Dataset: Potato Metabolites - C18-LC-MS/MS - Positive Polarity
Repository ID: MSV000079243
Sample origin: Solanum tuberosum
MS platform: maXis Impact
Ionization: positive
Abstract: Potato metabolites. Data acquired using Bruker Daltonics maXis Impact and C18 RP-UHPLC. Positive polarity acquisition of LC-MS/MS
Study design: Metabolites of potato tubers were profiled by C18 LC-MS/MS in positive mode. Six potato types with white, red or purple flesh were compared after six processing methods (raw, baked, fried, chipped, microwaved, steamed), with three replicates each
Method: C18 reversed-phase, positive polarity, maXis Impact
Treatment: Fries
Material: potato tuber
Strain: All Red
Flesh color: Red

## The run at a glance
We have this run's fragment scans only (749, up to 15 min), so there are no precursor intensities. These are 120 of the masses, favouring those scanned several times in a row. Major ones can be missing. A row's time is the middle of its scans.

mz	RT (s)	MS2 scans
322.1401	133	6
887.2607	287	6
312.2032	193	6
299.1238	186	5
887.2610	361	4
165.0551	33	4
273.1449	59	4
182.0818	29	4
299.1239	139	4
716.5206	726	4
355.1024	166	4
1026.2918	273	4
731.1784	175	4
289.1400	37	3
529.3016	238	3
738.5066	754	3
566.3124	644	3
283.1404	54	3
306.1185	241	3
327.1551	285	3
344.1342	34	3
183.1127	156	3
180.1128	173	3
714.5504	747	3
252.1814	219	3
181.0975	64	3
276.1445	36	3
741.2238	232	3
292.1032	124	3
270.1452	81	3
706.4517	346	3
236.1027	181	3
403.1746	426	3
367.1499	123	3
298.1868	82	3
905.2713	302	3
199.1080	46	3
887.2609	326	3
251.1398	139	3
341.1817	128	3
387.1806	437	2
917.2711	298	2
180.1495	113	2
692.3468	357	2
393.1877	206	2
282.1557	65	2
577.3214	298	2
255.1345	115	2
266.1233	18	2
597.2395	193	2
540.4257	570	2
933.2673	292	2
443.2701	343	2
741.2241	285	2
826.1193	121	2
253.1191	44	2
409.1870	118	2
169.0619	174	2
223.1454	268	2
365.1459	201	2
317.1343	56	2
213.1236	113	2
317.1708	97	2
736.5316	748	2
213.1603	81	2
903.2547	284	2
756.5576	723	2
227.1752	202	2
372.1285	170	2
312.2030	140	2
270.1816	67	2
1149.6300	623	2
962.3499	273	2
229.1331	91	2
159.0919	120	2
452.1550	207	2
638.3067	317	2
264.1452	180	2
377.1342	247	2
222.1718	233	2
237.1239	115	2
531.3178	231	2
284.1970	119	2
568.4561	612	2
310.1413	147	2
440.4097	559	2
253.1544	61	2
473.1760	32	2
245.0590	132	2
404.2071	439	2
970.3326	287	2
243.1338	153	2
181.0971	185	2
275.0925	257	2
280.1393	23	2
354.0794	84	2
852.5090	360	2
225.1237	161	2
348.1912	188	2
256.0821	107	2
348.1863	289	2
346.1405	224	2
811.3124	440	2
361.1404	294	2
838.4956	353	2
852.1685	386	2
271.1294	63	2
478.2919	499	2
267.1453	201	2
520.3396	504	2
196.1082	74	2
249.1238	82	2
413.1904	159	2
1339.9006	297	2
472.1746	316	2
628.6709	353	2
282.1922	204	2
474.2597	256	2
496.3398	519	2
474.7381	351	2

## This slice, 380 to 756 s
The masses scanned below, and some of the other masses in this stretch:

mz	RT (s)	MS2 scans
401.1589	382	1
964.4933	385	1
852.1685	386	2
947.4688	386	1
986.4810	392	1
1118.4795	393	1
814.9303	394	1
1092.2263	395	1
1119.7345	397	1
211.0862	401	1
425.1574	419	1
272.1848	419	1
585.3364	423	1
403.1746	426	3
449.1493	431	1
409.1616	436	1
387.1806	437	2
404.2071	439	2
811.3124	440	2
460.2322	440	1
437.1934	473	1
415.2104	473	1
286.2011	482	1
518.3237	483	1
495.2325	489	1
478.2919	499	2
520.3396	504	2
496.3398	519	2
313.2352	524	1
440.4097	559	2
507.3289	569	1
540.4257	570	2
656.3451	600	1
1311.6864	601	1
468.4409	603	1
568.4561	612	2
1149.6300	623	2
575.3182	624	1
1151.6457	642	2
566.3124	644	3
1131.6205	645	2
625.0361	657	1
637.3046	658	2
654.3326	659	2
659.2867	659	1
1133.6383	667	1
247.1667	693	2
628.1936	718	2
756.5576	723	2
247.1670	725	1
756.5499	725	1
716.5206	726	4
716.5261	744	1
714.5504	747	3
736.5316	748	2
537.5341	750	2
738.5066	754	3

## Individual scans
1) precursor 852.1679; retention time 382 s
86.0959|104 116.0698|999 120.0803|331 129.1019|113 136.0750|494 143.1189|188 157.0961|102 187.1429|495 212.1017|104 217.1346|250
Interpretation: By mass alone: 143.1189 C7H15N2O+, 120.0803 C8H10N+, 116.0698 C5H10NO2+, 86.0959 C5H12N+. Possible markers: 120.0803 (phenylalanine immonium). No confident formula. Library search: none.

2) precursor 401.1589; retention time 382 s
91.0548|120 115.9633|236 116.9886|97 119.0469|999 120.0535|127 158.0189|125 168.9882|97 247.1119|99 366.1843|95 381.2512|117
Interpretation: Best ion formula, uncertain: C22H25O7+. A better scan would help confirm this. Much of the strong signal is not assigned to this ion.

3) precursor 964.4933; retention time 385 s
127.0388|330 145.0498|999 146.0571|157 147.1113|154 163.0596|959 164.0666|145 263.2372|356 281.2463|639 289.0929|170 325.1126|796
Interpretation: Best ion formula, uncertain: C42H78NO23+. Estimated probability 0.51.
Assigned peaks: 325.1126 C12H21O10+ | 289.0929 C12H17O8+ | 281.2463 C18H33O2+ | 263.2372 C18H31O+ | 163.0596 C6H11O5+ | 145.0498 C6H9O4+ | 127.0388 C6H7O3+

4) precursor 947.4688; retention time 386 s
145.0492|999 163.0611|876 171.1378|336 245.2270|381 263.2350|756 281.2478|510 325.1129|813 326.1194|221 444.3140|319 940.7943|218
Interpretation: No confident formula. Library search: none.

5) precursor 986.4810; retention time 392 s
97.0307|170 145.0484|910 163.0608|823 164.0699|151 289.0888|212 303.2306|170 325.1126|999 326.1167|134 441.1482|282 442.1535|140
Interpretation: Best ion formula, uncertain: C44H76NO23+. This ion alone may not settle the call. Estimated probability 0.66.
Assigned peaks: 325.1126 C12H21O10+ | 303.2306 C20H31O2+ | 164.0699 C9H10NO2+ | 163.0608 C6H11O5+ | 145.0484 C6H9O4+

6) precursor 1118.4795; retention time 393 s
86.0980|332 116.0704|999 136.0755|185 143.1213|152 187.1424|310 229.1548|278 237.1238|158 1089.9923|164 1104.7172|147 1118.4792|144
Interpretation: By mass alone: 116.0704 C5H10NO2+. No confident formula. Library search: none.

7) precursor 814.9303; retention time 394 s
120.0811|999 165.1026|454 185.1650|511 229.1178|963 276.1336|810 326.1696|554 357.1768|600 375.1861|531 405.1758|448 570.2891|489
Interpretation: By mass alone: 120.0811 C8H10N+. Possible markers: 120.0811 (phenylalanine immonium). No confident formula. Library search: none.

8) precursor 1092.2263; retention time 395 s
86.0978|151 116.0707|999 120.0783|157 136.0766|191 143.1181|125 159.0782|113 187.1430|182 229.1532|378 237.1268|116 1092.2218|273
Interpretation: By mass alone: 136.0766 C8H10NO+, 116.0707 C5H10NO2+. Possible markers: 136.0766 (tyrosine immonium). No confident formula. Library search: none.

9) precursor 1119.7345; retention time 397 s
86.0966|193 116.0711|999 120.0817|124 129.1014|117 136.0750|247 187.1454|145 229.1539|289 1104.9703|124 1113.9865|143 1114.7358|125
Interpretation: By mass alone: 120.0817 C8H10N+, 116.0711 C5H10NO2+, 86.0966 C5H12N+. Possible markers: 86.0966 (leucine or isoleucine immonium). No confident formula. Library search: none.

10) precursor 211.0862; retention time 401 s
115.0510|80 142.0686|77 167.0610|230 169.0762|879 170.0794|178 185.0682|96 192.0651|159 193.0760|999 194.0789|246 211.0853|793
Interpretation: Likely formula C13H10N2O ([M+H]+, ion C13H11N2O+). A better scan would help confirm this. Estimated probability 0.76.
Candidates for C13H10N2O [M+H]+, with the chance of each: 1-acetyl beta carboline, CC(=O)c1nccc2c1[nH]c1ccccc12: 0.11 | not listed: 0.89
Assigned peaks: 211.0853 C13H11N2O+ precursor | 193.0760 C13H9N2+ (H2O lost) | 169.0762 C11H9N2+ (C2H2O lost) | 167.0610 C11H7N2+ (C2H4O lost)

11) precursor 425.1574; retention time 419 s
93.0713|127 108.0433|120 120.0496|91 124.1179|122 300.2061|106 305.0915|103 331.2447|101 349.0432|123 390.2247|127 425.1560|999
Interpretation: Best ion formula, uncertain: C22H26NaO7+. This ion alone may not settle the call.

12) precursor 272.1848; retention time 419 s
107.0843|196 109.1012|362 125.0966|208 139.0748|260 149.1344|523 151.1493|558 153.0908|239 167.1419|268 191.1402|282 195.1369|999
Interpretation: Likely formula C14H22O4 ([M+NH4]+, ion C14H26NO4+). Estimated probability 0.90.
Assigned peaks: 195.1369 C12H19O2+ (C2H7NO2 lost) | 167.1419 C11H19O+ (C3H7NO3 lost) | 153.0908 C9H13O2+ (C5H13NO2 lost) | 151.1493 C11H19+ (C3H7NO4 lost) | 139.0748 C8H11O2+ (C6H15NO2 lost) | 125.0966 C8H13O+ (C6H13NO3 lost) | 109.1012 C8H13+ (C6H13NO4 lost) | 107.0843 C8H11+ (C6H15NO4 lost)

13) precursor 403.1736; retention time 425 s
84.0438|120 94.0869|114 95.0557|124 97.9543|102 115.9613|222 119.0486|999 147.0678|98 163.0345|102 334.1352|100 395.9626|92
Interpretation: Best ion formula, uncertain: C22H27O7+. A better scan would help confirm this. Estimated probability 0.82.
Assigned peaks: 119.0486 C8H7O+

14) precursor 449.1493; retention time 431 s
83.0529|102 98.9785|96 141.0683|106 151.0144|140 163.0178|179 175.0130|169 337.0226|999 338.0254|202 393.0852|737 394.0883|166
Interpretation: Losses from the precursor: C4H8 to 393.0852. No confident formula. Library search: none.

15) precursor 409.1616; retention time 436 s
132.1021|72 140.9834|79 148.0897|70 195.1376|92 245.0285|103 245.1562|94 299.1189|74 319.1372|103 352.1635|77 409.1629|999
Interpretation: Best ion formula, uncertain: C22H26NaO6+. This ion alone may not settle the call.

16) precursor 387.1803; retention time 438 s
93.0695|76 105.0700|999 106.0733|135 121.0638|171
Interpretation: Likely formula C22H26O6 ([M+H]+, ion C22H27O6+). A better scan would help confirm this. Estimated probability 0.72.
Candidates for C22H26O6 [M+H]+, with the chance of each: Cc1ccc(C2OC3COC(c4ccc(C)cc4)OC3C(C(O)CO)O2)cc1: 0.28 | Cc1ccc(C2OCC(C(O)C(O)C3COC(c4ccc(C)cc4)O3)O2)cc1: 0.09 | Cc1cccc(C2OC3COC(c4cccc(C)c4)OC3C(C(O)CO)O2)c1: 0.03 | Cc1ccc(C2OC3COC(c4ccccc4C)OC3C(C(O)CO)O2)cc1: 0.03 | not listed: 0.57
Assigned peaks: 121.0638 C8H9O+ | 105.0700 C8H9+ | 93.0695 C7H9+

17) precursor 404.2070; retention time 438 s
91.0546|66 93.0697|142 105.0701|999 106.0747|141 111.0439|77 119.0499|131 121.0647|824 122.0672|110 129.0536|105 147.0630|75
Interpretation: Elutes with scan 16, and the two masses fit one molecule, C22H26O6, as [M+H]+ there and [M+NH4]+ here. That would make the ion C22H30NO6+.
Candidates for C22H26O6 [M+NH4]+, with the chance of each: Cc1ccc(C2OC3COC(c4ccc(C)cc4)OC3C(C(O)CO)O2)cc1: 0.47 | Cc1ccc(C2OCC(C(O)C(O)C3COC(c4ccc(C)cc4)O3)O2)cc1: 0.09 | Cc1ccccc1C1OC2COC(c3ccccc3C)OC2C(C(O)CO)O1: 0.04 | Cc1ccc(C2OCC(C3OC(c4ccc(C)cc4)OC3C(O)CO)O2)cc1: 0.03 | not listed: 0.37
Assigned peaks: 129.0536 C6H9O3+ | 121.0647 C8H9O+ | 119.0499 C8H7O+ | 111.0439 C6H7O2+ | 105.0701 C8H9+ | 93.0697 C7H9+ | 91.0546 C7H7+

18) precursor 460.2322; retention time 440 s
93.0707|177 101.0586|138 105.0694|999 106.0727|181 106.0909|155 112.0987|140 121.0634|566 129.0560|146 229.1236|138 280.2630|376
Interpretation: Best ion formula, uncertain: C25H34NO7+.

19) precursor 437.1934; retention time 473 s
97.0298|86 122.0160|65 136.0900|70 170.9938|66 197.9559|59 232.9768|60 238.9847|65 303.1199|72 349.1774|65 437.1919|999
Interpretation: Best ion formula, uncertain: C24H30NaO6+. This ion alone may not settle the call.

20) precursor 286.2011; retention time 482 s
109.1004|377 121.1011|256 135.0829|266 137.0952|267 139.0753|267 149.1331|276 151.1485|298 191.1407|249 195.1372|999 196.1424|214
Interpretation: Likely formula C15H24O4 ([M+NH4]+, ion C15H28NO4+). Estimated probability 0.93.
Assigned peaks: 195.1372 C12H19O2+ (C3H9NO2 lost) | 151.1485 C11H19+ (C4H9NO4 lost) | 149.1331 C11H17+ (C4H11NO4 lost) | 139.0753 C8H11O2+ (C7H17NO2 lost) | 137.0952 C9H13O+ (C6H15NO3 lost) | 121.1011 C9H13+ (C6H15NO4 lost) | 109.1004 C8H13+ (C7H15NO4 lost)

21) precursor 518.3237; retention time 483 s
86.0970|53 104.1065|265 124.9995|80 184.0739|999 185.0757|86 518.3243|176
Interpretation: Fragments are those of a lysophosphatidylcholine. Mass fits LPC 18:3, C26H48NO7P, as [M+H]+. The chain is known only by its carbons and double bonds.
Assigned peaks: 518.3243 C26H49NO7P+ precursor | 184.0739 C5H15NO4P+ | 124.9995 C2H6O4P+ | 104.1065 C5H14NO+ | 86.0970 C5H12N+

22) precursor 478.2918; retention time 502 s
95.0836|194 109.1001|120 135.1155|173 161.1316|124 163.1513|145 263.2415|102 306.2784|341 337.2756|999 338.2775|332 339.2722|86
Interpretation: lysophosphatidylethanolamine; LPE 18:2; C23H44NO7P; [M+H]+.
Assigned peaks: 337.2756 C21H37O3+ (C2H8NO4P lost) | 306.2784 C20H36NO+ (C3H9O6P lost) | 161.1316 C12H17+ | 109.1001 C8H13+

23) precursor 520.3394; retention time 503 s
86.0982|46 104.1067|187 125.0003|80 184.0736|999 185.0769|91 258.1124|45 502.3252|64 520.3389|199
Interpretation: lysophosphatidylcholine; LPC 18:2; C26H50NO7P; [M+H]+.
Assigned peaks: 520.3389 C26H51NO7P+ precursor | 502.3252 C26H49NO6P+ (H2O lost) | 258.1124 C15H16NO3+ | 184.0736 C5H15NO4P+ | 125.0003 C2H6O4P+ | 104.1067 C5H14NO+

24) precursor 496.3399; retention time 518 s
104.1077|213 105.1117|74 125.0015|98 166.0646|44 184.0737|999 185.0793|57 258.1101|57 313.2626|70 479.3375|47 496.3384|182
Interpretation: lysophosphatidylcholine; LPC 16:0; C24H50NO7P; [M+H]+. Branching and the place of the chain on the backbone are not determined.
Assigned peaks: 496.3384 C24H51NO7P+ precursor | 258.1101 C8H21NO6P+ | 184.0737 C5H15NO4P+ | 166.0646 C12H8N+ | 104.1077 C5H14NO+

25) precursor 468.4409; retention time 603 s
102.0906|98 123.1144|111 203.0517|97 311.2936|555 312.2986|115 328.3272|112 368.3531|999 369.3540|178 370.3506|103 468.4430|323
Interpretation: The ion is C29H58NO3+. Estimated probability 0.97.
Assigned peaks: 468.4430 C29H58NO3+ precursor | 368.3531 C23H46NO2+ (C6H12O lost) | 311.2936 C20H39O2+ (C9H19NO lost) | 102.0906 C5H12NO+

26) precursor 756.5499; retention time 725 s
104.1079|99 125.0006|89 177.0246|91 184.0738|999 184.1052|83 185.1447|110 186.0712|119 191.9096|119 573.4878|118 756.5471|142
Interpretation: Lipid: PC 34:3 (C42H78NO8P, [M+H]+). Only the total of carbons and double bonds is known.
Assigned peaks: 756.5471 C42H79NO8P+ precursor | 573.4878 C37H65O4+ (C5H14NO4P lost) | 184.0738 C5H15NO4P+ | 125.0006 C2H6O4P+ | 104.1079 C5H14NO+

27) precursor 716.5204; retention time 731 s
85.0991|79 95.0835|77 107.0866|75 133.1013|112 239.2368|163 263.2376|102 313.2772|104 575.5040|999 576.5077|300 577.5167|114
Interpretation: [M+H]+ of PE 34:2, C39H74NO8P (rule-based lipid annotation). Only the total of carbons and double bonds is known.
Assigned peaks: 577.5167 C37H69O4+ (C2H6NO4P lost) | 575.5040 C37H67O4+ (C2H8NO4P lost) | 313.2772 C22H35N+• | 263.2376 C18H31O+ | 239.2368 C16H31O+ | 133.1013 C10H13+ | 107.0866 C8H11+

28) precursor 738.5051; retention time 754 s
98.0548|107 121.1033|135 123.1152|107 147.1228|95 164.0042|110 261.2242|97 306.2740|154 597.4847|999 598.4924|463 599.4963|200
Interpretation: [M+H]+ of PE 36:5, C41H72NO8P (rule-based lipid annotation). Sum composition; the individual chains are not resolved.
Assigned peaks: 598.4924 C35H69NO4P+ (C6H4O4 lost)

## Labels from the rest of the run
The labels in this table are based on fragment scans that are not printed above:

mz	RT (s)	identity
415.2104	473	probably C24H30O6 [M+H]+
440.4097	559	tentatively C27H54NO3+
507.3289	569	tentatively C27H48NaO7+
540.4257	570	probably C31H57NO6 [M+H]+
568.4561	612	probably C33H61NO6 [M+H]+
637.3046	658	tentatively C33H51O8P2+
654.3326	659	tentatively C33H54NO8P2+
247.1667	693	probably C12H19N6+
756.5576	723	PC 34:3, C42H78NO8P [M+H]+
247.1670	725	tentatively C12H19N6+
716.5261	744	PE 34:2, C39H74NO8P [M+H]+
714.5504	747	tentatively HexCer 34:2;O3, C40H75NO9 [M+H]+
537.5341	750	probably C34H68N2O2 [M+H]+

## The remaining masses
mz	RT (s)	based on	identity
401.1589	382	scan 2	tentatively C22H25O7+ (the spectrum may be mixed)
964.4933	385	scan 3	tentatively C42H78NO23+
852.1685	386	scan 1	unlabelled
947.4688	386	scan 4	unlabelled
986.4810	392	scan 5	tentatively C44H76NO23+
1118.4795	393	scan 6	unlabelled
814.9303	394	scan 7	unlabelled
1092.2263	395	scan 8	unlabelled
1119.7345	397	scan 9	unlabelled
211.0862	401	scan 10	probably C13H10N2O [M+H]+
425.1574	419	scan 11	tentatively C22H26NaO7+
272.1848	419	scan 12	probably C14H22O4 [M+NH4]+
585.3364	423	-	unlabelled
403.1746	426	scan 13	tentatively C22H27O7+
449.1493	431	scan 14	unlabelled
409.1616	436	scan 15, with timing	probably [M+Na]+ of the molecule that gives 387.1806 (C22H26O6)
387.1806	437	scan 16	probably C22H26O6 [M+H]+
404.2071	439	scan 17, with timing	probably [M+NH4]+ of the molecule that gives 387.1806 (C22H26O6)
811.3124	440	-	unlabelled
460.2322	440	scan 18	tentatively C25H34NO7+
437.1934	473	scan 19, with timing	probably [M+Na]+ of the molecule that gives 415.2104 (C24H30O6)
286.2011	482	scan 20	probably C15H24O4 [M+NH4]+
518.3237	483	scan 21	LPC 18:3, C26H48NO7P [M+H]+
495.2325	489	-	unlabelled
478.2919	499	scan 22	LPE 18:2, C23H44NO7P [M+H]+
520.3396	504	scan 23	LPC 18:2, C26H50NO7P [M+H]+
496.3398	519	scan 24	LPC 16:0, C24H50NO7P [M+H]+
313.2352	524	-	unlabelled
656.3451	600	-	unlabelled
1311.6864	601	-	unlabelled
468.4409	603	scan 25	C29H58NO3+
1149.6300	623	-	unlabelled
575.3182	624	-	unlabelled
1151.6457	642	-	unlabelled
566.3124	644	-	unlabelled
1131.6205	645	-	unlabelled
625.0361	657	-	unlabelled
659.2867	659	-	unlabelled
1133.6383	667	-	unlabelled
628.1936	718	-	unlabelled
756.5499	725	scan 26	PC 34:3, C42H78NO8P [M+H]+
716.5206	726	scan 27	PE 34:2, C39H74NO8P [M+H]+
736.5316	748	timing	probably [M+Na]+ of the molecule that gives 714.5504 (tentatively HexCer 34:2;O3)
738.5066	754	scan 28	PE 36:5, C41H72NO8P [M+H]+

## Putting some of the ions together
- At 437 s, 3 masses probably come from one molecule, C22H26O6: 387.1806 [M+H]+, 409.1616 [M+Na]+ and 404.2071 [M+NH4]+.
- At 473 s, 2 masses probably come from one molecule, C24H30O6: 415.2104 [M+H]+ and 437.1934 [M+Na]+.
- At 747 s, 2 masses probably come from one molecule, tentatively HexCer 34:2;O3 (C40H75NO9): 714.5504 [M+H]+ and 736.5316 [M+Na]+.